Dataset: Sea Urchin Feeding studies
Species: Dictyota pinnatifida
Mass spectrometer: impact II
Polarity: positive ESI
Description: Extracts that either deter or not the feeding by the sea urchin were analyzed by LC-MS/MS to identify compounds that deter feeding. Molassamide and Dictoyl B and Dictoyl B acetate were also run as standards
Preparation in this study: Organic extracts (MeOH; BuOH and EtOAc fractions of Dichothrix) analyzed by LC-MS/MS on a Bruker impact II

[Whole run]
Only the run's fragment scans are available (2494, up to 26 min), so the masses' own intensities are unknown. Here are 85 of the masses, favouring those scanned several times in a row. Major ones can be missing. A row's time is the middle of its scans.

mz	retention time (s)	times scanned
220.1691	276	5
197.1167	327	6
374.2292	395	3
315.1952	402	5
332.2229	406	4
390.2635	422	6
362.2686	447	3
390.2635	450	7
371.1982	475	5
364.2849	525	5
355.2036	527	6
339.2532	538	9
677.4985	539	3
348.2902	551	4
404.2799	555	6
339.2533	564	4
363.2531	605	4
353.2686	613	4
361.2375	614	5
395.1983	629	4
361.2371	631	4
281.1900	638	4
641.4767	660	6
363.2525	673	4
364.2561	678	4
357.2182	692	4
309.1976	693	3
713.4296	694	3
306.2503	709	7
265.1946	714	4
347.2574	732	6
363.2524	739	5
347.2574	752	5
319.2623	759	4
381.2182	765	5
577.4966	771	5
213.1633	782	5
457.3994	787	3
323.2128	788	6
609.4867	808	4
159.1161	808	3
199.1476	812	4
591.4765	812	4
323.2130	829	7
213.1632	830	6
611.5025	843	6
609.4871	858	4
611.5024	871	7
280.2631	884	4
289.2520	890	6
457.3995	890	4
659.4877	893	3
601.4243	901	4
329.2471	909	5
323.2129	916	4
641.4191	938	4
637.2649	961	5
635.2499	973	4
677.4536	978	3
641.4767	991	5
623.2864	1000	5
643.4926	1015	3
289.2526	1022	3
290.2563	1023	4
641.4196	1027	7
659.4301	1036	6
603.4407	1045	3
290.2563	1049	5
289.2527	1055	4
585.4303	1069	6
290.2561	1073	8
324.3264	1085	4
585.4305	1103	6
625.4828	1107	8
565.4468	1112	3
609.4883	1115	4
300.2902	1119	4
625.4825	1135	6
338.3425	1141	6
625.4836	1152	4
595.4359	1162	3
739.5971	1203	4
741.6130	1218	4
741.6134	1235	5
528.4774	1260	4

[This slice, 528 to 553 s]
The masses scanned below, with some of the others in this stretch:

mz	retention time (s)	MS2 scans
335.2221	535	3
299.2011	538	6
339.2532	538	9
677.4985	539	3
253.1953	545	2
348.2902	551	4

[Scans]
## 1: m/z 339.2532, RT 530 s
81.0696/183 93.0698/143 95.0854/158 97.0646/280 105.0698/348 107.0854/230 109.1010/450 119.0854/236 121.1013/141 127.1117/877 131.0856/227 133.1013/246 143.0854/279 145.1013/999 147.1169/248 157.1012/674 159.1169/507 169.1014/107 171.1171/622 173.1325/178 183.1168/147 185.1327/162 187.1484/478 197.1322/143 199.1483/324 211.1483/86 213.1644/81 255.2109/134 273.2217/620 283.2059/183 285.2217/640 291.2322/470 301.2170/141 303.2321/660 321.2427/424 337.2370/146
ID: Composition C20H35O4+; not identified further. Estimated probability 1.00. Class: Prenol lipids.
Peak formulas, by exact mass:
  81.0696 C6H9+
  93.0698 C7H9+
  95.0854 C7H11+
  97.0646 C6H9O+
  105.0698 C8H9+
  107.0854 C8H11+
  109.1010 C8H13+
  119.0854 C9H11+
  255.2109 C19H27+
  273.2217 C19H29O+
  285.2217 C20H29O+ (3 H2O lost)
  291.2322 C19H31O2+ (CH4O2 lost)
  303.2321 C20H31O2+ (2 H2O lost)
  321.2427 C20H33O3+ (H2O lost)

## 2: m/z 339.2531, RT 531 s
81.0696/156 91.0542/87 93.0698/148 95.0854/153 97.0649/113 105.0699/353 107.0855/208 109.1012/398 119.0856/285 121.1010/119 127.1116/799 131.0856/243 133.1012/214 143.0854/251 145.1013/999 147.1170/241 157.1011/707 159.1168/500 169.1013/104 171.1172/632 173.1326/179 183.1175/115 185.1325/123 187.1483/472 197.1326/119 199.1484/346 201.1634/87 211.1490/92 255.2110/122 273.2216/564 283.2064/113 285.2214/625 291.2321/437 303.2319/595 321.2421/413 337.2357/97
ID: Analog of Lagochilin (CC1CCC2C(C)(CO)C(O)CCC2(C)C12CCC(CO)(CCO)O2); mass difference -18.0106, -H2O. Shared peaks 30, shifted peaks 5. That gives C20H35O4+. Treat the relationship as a lead only.
Peak formulas, by exact mass:
  81.0696 C6H9+
  91.0542 C7H7+
  93.0698 C7H9+
  95.0854 C7H11+
  97.0649 C6H9O+
  105.0699 C8H9+
  107.0855 C8H11+
  109.1012 C8H13+
  119.0856 C9H11+
  255.2110 C19H27+
  273.2216 C19H29O+
  285.2214 C20H29O+ (3 H2O lost)
  291.2321 C19H31O2+ (CH4O2 lost)
  303.2319 C20H31O2+ (2 H2O lost)
  321.2421 C20H33O3+ (H2O lost)

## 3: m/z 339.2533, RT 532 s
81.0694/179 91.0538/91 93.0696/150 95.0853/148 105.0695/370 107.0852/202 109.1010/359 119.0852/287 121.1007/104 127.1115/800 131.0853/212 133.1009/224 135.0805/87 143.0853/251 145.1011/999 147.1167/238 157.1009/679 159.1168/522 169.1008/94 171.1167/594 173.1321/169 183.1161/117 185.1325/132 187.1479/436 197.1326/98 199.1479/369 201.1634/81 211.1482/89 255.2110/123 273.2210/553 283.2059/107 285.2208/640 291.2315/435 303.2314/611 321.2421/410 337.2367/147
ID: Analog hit: Lagochilin | CC1CCC2C(C)(CO)C(O)CCC2(C)C12CCC(CO)(CCO)O2 | [M+H]+ | delta -18.0106 | -H2O. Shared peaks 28, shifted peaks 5. That gives C20H35O4+. The link is tentative.
Peak formulas, by exact mass:
  81.0694 C6H9+
  91.0538 C7H7+
  93.0696 C7H9+
  95.0853 C7H11+
  105.0695 C8H9+
  107.0852 C8H11+
  109.1010 C8H13+
  119.0852 C9H11+
  255.2110 C19H27+
  273.2210 C19H29O+
  285.2208 C20H29O+ (3 H2O lost)
  291.2315 C19H31O2+ (CH4O2 lost)
  303.2314 C20H31O2+ (2 H2O lost)
  321.2421 C20H33O3+ (H2O lost)

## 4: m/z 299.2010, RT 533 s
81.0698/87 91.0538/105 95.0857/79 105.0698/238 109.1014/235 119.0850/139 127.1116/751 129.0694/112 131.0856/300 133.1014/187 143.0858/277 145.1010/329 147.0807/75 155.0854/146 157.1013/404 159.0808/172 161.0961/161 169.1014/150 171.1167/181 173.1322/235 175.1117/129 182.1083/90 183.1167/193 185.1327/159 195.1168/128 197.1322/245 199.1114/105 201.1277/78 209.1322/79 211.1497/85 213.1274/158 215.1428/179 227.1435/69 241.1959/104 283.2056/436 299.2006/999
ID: Composition C20H27O2+; not identified further. Estimated probability 0.99.
Peak formulas, by exact mass:
  81.0698 C6H9+
  91.0538 C7H7+
  95.0857 C7H11+
  105.0698 C8H9+
  109.1014 C8H13+
  119.0850 C9H11+
  129.0694 C10H9+
  147.0807 C10H11O+
  155.0854 C12H11+
  159.0808 C11H11O+
  161.0961 C11H13O+
  175.1117 C12H15O+
  182.1083 C14H14+•
  195.1168 C15H15+
  199.1114 C14H15O+
  201.1277 C14H17O+ (C6H10O lost)
  209.1322 C16H17+ (C4H10O2 lost)
  213.1274 C15H17O+ (C5H10O lost)
  215.1428 C15H19O+ (C5H8O lost)
  227.1435 C16H19O+ (C4H8O lost)
  299.2006 C20H27O2+ precursor

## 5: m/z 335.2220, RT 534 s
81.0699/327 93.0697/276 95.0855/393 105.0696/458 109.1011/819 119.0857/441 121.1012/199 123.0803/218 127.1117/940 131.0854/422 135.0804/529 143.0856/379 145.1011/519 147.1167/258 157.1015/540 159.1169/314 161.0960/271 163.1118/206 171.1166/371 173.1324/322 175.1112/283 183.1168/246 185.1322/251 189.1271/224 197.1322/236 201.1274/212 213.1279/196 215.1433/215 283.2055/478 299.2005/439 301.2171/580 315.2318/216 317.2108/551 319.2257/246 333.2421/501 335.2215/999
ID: Composition C20H31O4+; not identified further. Estimated probability 1.00.
Peak formulas, by exact mass:
  81.0699 C6H9+
  93.0697 C7H9+
  95.0855 C7H11+
  105.0696 C8H9+
  109.1011 C8H13+
  119.0857 C9H11+
  123.0803 C8H11O+
  135.0804 C9H11O+
  161.0960 C11H13O+
  163.1118 C11H15O+
  175.1112 C12H15O+
  189.1271 C13H17O+
  201.1274 C14H17O+
  215.1433 C15H19O+
  299.2005 C20H27O2+ (2 H2O lost)
  317.2108 C20H29O3+ (H2O lost)
  335.2215 C20H31O4+ precursor

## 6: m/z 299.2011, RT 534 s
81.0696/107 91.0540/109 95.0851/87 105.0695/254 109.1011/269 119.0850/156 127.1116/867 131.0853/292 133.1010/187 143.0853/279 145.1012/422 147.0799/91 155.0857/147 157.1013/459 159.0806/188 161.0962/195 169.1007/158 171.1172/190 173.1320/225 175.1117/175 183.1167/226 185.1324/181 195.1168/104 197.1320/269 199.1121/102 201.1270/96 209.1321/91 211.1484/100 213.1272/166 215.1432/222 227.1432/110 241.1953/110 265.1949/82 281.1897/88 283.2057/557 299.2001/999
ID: Composition C20H27O2+; not identified further. Estimated probability 0.99.
Peak formulas, by exact mass:
  81.0696 C6H9+
  91.0540 C7H7+
  95.0851 C7H11+
  105.0695 C8H9+
  109.1011 C8H13+
  119.0850 C9H11+
  147.0799 C10H11O+
  155.0857 C12H11+
  159.0806 C11H11O+
  161.0962 C11H13O+
  175.1117 C12H15O+
  195.1168 C15H15+
  199.1121 C14H15O+
  201.1270 C14H17O+ (C6H10O lost)
  209.1321 C16H17+ (C4H10O2 lost)
  213.1272 C15H17O+ (C5H10O lost)
  215.1432 C15H19O+ (C5H8O lost)
  227.1432 C16H19O+ (C4H8O lost)
  241.1953 C18H25+ (C2H2O2 lost)
  281.1897 C20H25O+ (H2O lost)
  299.2001 C20H27O2+ precursor

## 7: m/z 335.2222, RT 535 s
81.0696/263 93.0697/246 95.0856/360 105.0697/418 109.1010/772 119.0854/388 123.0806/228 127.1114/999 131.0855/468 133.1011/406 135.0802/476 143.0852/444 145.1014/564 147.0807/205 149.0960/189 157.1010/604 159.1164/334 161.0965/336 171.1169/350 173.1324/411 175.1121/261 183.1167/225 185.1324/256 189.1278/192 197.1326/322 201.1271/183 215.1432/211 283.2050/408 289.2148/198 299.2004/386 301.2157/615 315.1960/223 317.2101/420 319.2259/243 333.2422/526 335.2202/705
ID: Composition C20H31O4+; not identified further. Estimated probability 1.00.
Peak formulas, by exact mass:
  81.0696 C6H9+
  93.0697 C7H9+
  95.0856 C7H11+
  105.0697 C8H9+
  109.1010 C8H13+
  119.0854 C9H11+
  123.0806 C8H11O+
  135.0802 C9H11O+
  147.0807 C10H11O+
  149.0960 C10H13O+
  161.0965 C11H13O+
  175.1121 C12H15O+
  189.1278 C13H17O+
  201.1271 C14H17O+
  215.1432 C15H19O+
  289.2148 C19H29O2+ (CH2O2 lost)
  299.2004 C20H27O2+ (2 H2O lost)
  317.2101 C20H29O3+ (H2O lost)
  335.2202 C20H31O4+ precursor

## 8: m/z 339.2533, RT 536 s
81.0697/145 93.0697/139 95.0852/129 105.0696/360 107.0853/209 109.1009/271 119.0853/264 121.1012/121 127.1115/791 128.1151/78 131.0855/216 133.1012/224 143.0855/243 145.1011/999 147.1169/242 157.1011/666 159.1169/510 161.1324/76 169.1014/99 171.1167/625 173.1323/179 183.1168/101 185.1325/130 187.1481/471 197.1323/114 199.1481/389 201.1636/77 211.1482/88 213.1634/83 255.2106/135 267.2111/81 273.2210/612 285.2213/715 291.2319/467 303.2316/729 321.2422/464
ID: Composition C20H35O4+; not identified further. Estimated probability 1.00. Class: Prenol lipids.
Peak formulas, by exact mass:
  81.0697 C6H9+
  93.0697 C7H9+
  95.0852 C7H11+
  105.0696 C8H9+
  107.0853 C8H11+
  109.1009 C8H13+
  119.0853 C9H11+
  161.1324 C12H17+
  255.2106 C19H27+
  267.2111 C20H27+
  273.2210 C19H29O+
  285.2213 C20H29O+ (3 H2O lost)
  291.2319 C19H31O2+ (CH4O2 lost)
  303.2316 C20H31O2+ (2 H2O lost)
  321.2422 C20H33O3+ (H2O lost)

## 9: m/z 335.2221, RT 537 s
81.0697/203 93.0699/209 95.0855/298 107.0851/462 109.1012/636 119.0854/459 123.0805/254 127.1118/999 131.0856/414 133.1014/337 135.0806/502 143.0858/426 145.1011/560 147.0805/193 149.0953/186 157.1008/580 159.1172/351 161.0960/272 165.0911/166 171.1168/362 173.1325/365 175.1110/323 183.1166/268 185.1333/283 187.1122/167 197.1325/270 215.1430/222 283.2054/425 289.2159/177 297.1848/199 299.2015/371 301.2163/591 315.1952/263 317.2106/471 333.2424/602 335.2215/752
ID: Composition C20H31O4+; not identified further. Estimated probability 1.00.
Peak formulas, by exact mass:
  81.0697 C6H9+
  93.0699 C7H9+
  95.0855 C7H11+
  107.0851 C8H11+
  109.1012 C8H13+
  119.0854 C9H11+
  123.0805 C8H11O+
  135.0806 C9H11O+
  147.0805 C10H11O+
  149.0953 C10H13O+
  161.0960 C11H13O+
  165.0911 C10H13O2+
  175.1110 C12H15O+
  187.1122 C13H15O+
  215.1430 C15H19O+
  289.2159 C19H29O2+ (CH2O2 lost)
  317.2106 C20H29O3+ (H2O lost)
  335.2215 C20H31O4+ precursor

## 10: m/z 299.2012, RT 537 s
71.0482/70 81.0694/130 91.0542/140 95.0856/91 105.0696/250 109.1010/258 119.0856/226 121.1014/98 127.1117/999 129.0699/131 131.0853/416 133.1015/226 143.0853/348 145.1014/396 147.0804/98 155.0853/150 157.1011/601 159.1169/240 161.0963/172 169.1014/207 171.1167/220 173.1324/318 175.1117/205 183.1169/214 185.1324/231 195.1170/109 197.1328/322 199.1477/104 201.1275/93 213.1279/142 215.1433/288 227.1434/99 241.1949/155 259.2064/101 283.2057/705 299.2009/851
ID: Composition C20H27O2+; not identified further. Estimated probability 0.99.
Peak formulas, by exact mass:
  71.0482 C4H7O+
  81.0694 C6H9+
  91.0542 C7H7+
  95.0856 C7H11+
  105.0696 C8H9+
  109.1010 C8H13+
  119.0856 C9H11+
  129.0699 C10H9+
  147.0804 C10H11O+
  155.0853 C12H11+
  161.0963 C11H13O+
  175.1117 C12H15O+
  195.1170 C15H15+
  201.1275 C14H17O+ (C6H10O lost)
  215.1433 C15H19O+ (C5H8O lost)
  227.1434 C16H19O+ (C4H8O lost)
  241.1949 C18H25+ (C2H2O2 lost)
  299.2009 C20H27O2+ precursor

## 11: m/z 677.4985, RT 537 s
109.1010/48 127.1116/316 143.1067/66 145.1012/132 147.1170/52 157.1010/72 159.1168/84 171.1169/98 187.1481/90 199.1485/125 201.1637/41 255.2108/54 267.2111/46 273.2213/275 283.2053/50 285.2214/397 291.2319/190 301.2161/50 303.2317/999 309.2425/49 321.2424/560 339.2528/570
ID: Composition C40H69O8+; not identified further. Estimated probability 0.98.
Peak formulas, by exact mass:
  109.1010 C8H13+
  143.1067 C8H15O2+
  201.1637 C15H21+
  255.2108 C19H27+
  267.2111 C20H27+
  273.2213 C19H29O+
  283.2053 C20H27O+
  285.2214 C20H29O+
  291.2319 C19H31O2+
  301.2161 C20H29O2+
  303.2317 C20H31O2+
  309.2425 C19H33O3+
  321.2424 C20H33O3+
  339.2528 C20H35O4+

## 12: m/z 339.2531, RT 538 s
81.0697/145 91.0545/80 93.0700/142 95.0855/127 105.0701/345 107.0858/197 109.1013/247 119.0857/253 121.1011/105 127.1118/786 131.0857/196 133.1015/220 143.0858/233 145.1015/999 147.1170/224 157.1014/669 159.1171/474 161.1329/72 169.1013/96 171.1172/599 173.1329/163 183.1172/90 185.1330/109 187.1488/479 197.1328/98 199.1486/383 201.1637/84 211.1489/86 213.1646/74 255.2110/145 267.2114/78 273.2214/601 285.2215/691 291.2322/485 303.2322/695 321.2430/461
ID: Composition C20H35O4+; not identified further. Estimated probability 1.00. Class: Prenol lipids.
Peak formulas, by exact mass:
  81.0697 C6H9+
  91.0545 C7H7+
  93.0700 C7H9+
  95.0855 C7H11+
  105.0701 C8H9+
  107.0858 C8H11+
  109.1013 C8H13+
  119.0857 C9H11+
  161.1329 C12H17+
  255.2110 C19H27+
  273.2214 C19H29O+
  285.2215 C20H29O+ (3 H2O lost)
  291.2322 C19H31O2+ (CH4O2 lost)
  303.2322 C20H31O2+ (2 H2O lost)
  321.2430 C20H33O3+ (H2O lost)

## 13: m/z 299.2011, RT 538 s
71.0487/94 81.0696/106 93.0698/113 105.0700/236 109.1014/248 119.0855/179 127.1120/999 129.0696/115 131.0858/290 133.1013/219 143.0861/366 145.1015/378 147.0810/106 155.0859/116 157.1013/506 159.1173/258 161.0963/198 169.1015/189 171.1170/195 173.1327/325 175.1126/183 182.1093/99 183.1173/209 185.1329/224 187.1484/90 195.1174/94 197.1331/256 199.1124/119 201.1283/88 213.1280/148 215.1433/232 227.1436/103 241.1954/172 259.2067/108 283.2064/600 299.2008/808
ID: Composition C20H27O2+; not identified further. Estimated probability 0.99.
Peak formulas, by exact mass:
  71.0487 C4H7O+
  81.0696 C6H9+
  93.0698 C7H9+
  105.0700 C8H9+
  109.1014 C8H13+
  119.0855 C9H11+
  129.0696 C10H9+
  147.0810 C10H11O+
  155.0859 C12H11+
  161.0963 C11H13O+
  215.1433 C15H19O+ (C5H8O lost)
  241.1954 C18H25+ (C2H2O2 lost)
  299.2008 C20H27O2+ precursor

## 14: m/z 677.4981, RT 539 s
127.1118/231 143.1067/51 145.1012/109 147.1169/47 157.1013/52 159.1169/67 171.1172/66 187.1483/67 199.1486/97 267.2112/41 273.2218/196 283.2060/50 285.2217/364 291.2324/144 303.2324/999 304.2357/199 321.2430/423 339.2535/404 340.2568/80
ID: Composition C40H69O8+; not identified further. Estimated probability 0.98.
Peak formulas, by exact mass:
  143.1067 C8H15O2+
  267.2112 C20H27+
  273.2218 C19H29O+
  283.2060 C20H27O+
  285.2217 C20H29O+
  291.2324 C19H31O2+
  303.2324 C20H31O2+
  321.2430 C20H33O3+
  339.2535 C20H35O4+

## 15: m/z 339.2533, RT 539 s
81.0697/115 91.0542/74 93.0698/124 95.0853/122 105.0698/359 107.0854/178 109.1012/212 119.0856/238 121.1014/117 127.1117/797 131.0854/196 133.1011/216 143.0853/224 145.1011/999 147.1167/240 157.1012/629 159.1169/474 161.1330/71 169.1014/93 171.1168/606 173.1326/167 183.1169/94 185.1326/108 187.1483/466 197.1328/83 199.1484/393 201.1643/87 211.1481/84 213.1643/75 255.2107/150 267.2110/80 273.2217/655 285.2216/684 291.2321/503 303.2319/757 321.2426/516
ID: Composition C20H35O4+; not identified further. Estimated probability 1.00. Class: Prenol lipids.
Peak formulas, by exact mass:
  81.0697 C6H9+
  91.0542 C7H7+
  93.0698 C7H9+
  95.0853 C7H11+
  105.0698 C8H9+
  107.0854 C8H11+
  109.1012 C8H13+
  119.0856 C9H11+
  161.1330 C12H17+
  255.2107 C19H27+
  267.2110 C20H27+
  273.2217 C19H29O+
  285.2216 C20H29O+ (3 H2O lost)
  291.2321 C19H31O2+ (CH4O2 lost)
  303.2319 C20H31O2+ (2 H2O lost)
  321.2426 C20H33O3+ (H2O lost)

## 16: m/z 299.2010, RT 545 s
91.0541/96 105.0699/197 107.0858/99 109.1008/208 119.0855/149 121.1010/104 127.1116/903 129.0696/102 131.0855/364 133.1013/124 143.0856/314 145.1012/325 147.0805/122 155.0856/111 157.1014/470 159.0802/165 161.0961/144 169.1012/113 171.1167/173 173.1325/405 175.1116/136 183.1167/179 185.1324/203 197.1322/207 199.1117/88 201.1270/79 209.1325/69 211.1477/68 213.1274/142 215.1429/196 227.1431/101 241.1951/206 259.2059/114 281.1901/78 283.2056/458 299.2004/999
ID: Composition C20H27O2+; not identified further. Estimated probability 0.99.
Peak formulas, by exact mass:
  91.0541 C7H7+
  105.0699 C8H9+
  107.0858 C8H11+
  109.1008 C8H13+
  119.0855 C9H11+
  129.0696 C10H9+
  147.0805 C10H11O+
  155.0856 C12H11+
  159.0802 C11H11O+
  161.0961 C11H13O+
  175.1116 C12H15O+
  199.1117 C14H15O+
  201.1270 C14H17O+ (C6H10O lost)
  209.1325 C16H17+ (C4H10O2 lost)
  213.1274 C15H17O+ (C5H10O lost)
  215.1429 C15H19O+ (C5H8O lost)
  227.1431 C16H19O+ (C4H8O lost)
  241.1951 C18H25+ (C2H2O2 lost)
  281.1901 C20H25O+ (H2O lost)
  299.2004 C20H27O2+ precursor

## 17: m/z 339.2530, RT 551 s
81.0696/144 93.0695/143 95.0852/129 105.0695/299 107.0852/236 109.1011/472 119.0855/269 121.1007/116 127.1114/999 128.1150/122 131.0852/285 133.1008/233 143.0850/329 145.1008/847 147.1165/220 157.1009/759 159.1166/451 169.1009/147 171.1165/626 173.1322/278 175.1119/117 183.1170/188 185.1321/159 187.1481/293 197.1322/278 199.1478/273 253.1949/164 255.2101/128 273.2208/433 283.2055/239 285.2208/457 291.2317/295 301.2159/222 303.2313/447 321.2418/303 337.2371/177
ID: Composition C20H35O4+; not identified further. Estimated probability 1.00. Class: Prenol lipids.
Peak formulas, by exact mass:
  81.0696 C6H9+
  93.0695 C7H9+
  95.0852 C7H11+
  105.0695 C8H9+
  107.0852 C8H11+
  109.1011 C8H13+
  119.0855 C9H11+
  175.1119 C12H15O+
  253.1949 C19H25+
  255.2101 C19H27+
  273.2208 C19H29O+
  285.2208 C20H29O+ (3 H2O lost)
  291.2317 C19H31O2+ (CH4O2 lost)
  303.2313 C20H31O2+ (2 H2O lost)
  321.2418 C20H33O3+ (H2O lost)

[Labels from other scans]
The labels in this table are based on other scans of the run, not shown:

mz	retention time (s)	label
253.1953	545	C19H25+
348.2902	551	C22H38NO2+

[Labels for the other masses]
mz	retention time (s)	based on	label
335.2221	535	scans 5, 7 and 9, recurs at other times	C20H31O4+ (perhaps background, or a peak's tail)
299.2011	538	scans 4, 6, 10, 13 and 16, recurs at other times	C20H27O2+ (perhaps background, or a peak's tail)
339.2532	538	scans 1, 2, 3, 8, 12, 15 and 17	C20H35O4+
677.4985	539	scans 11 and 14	C40H69O8+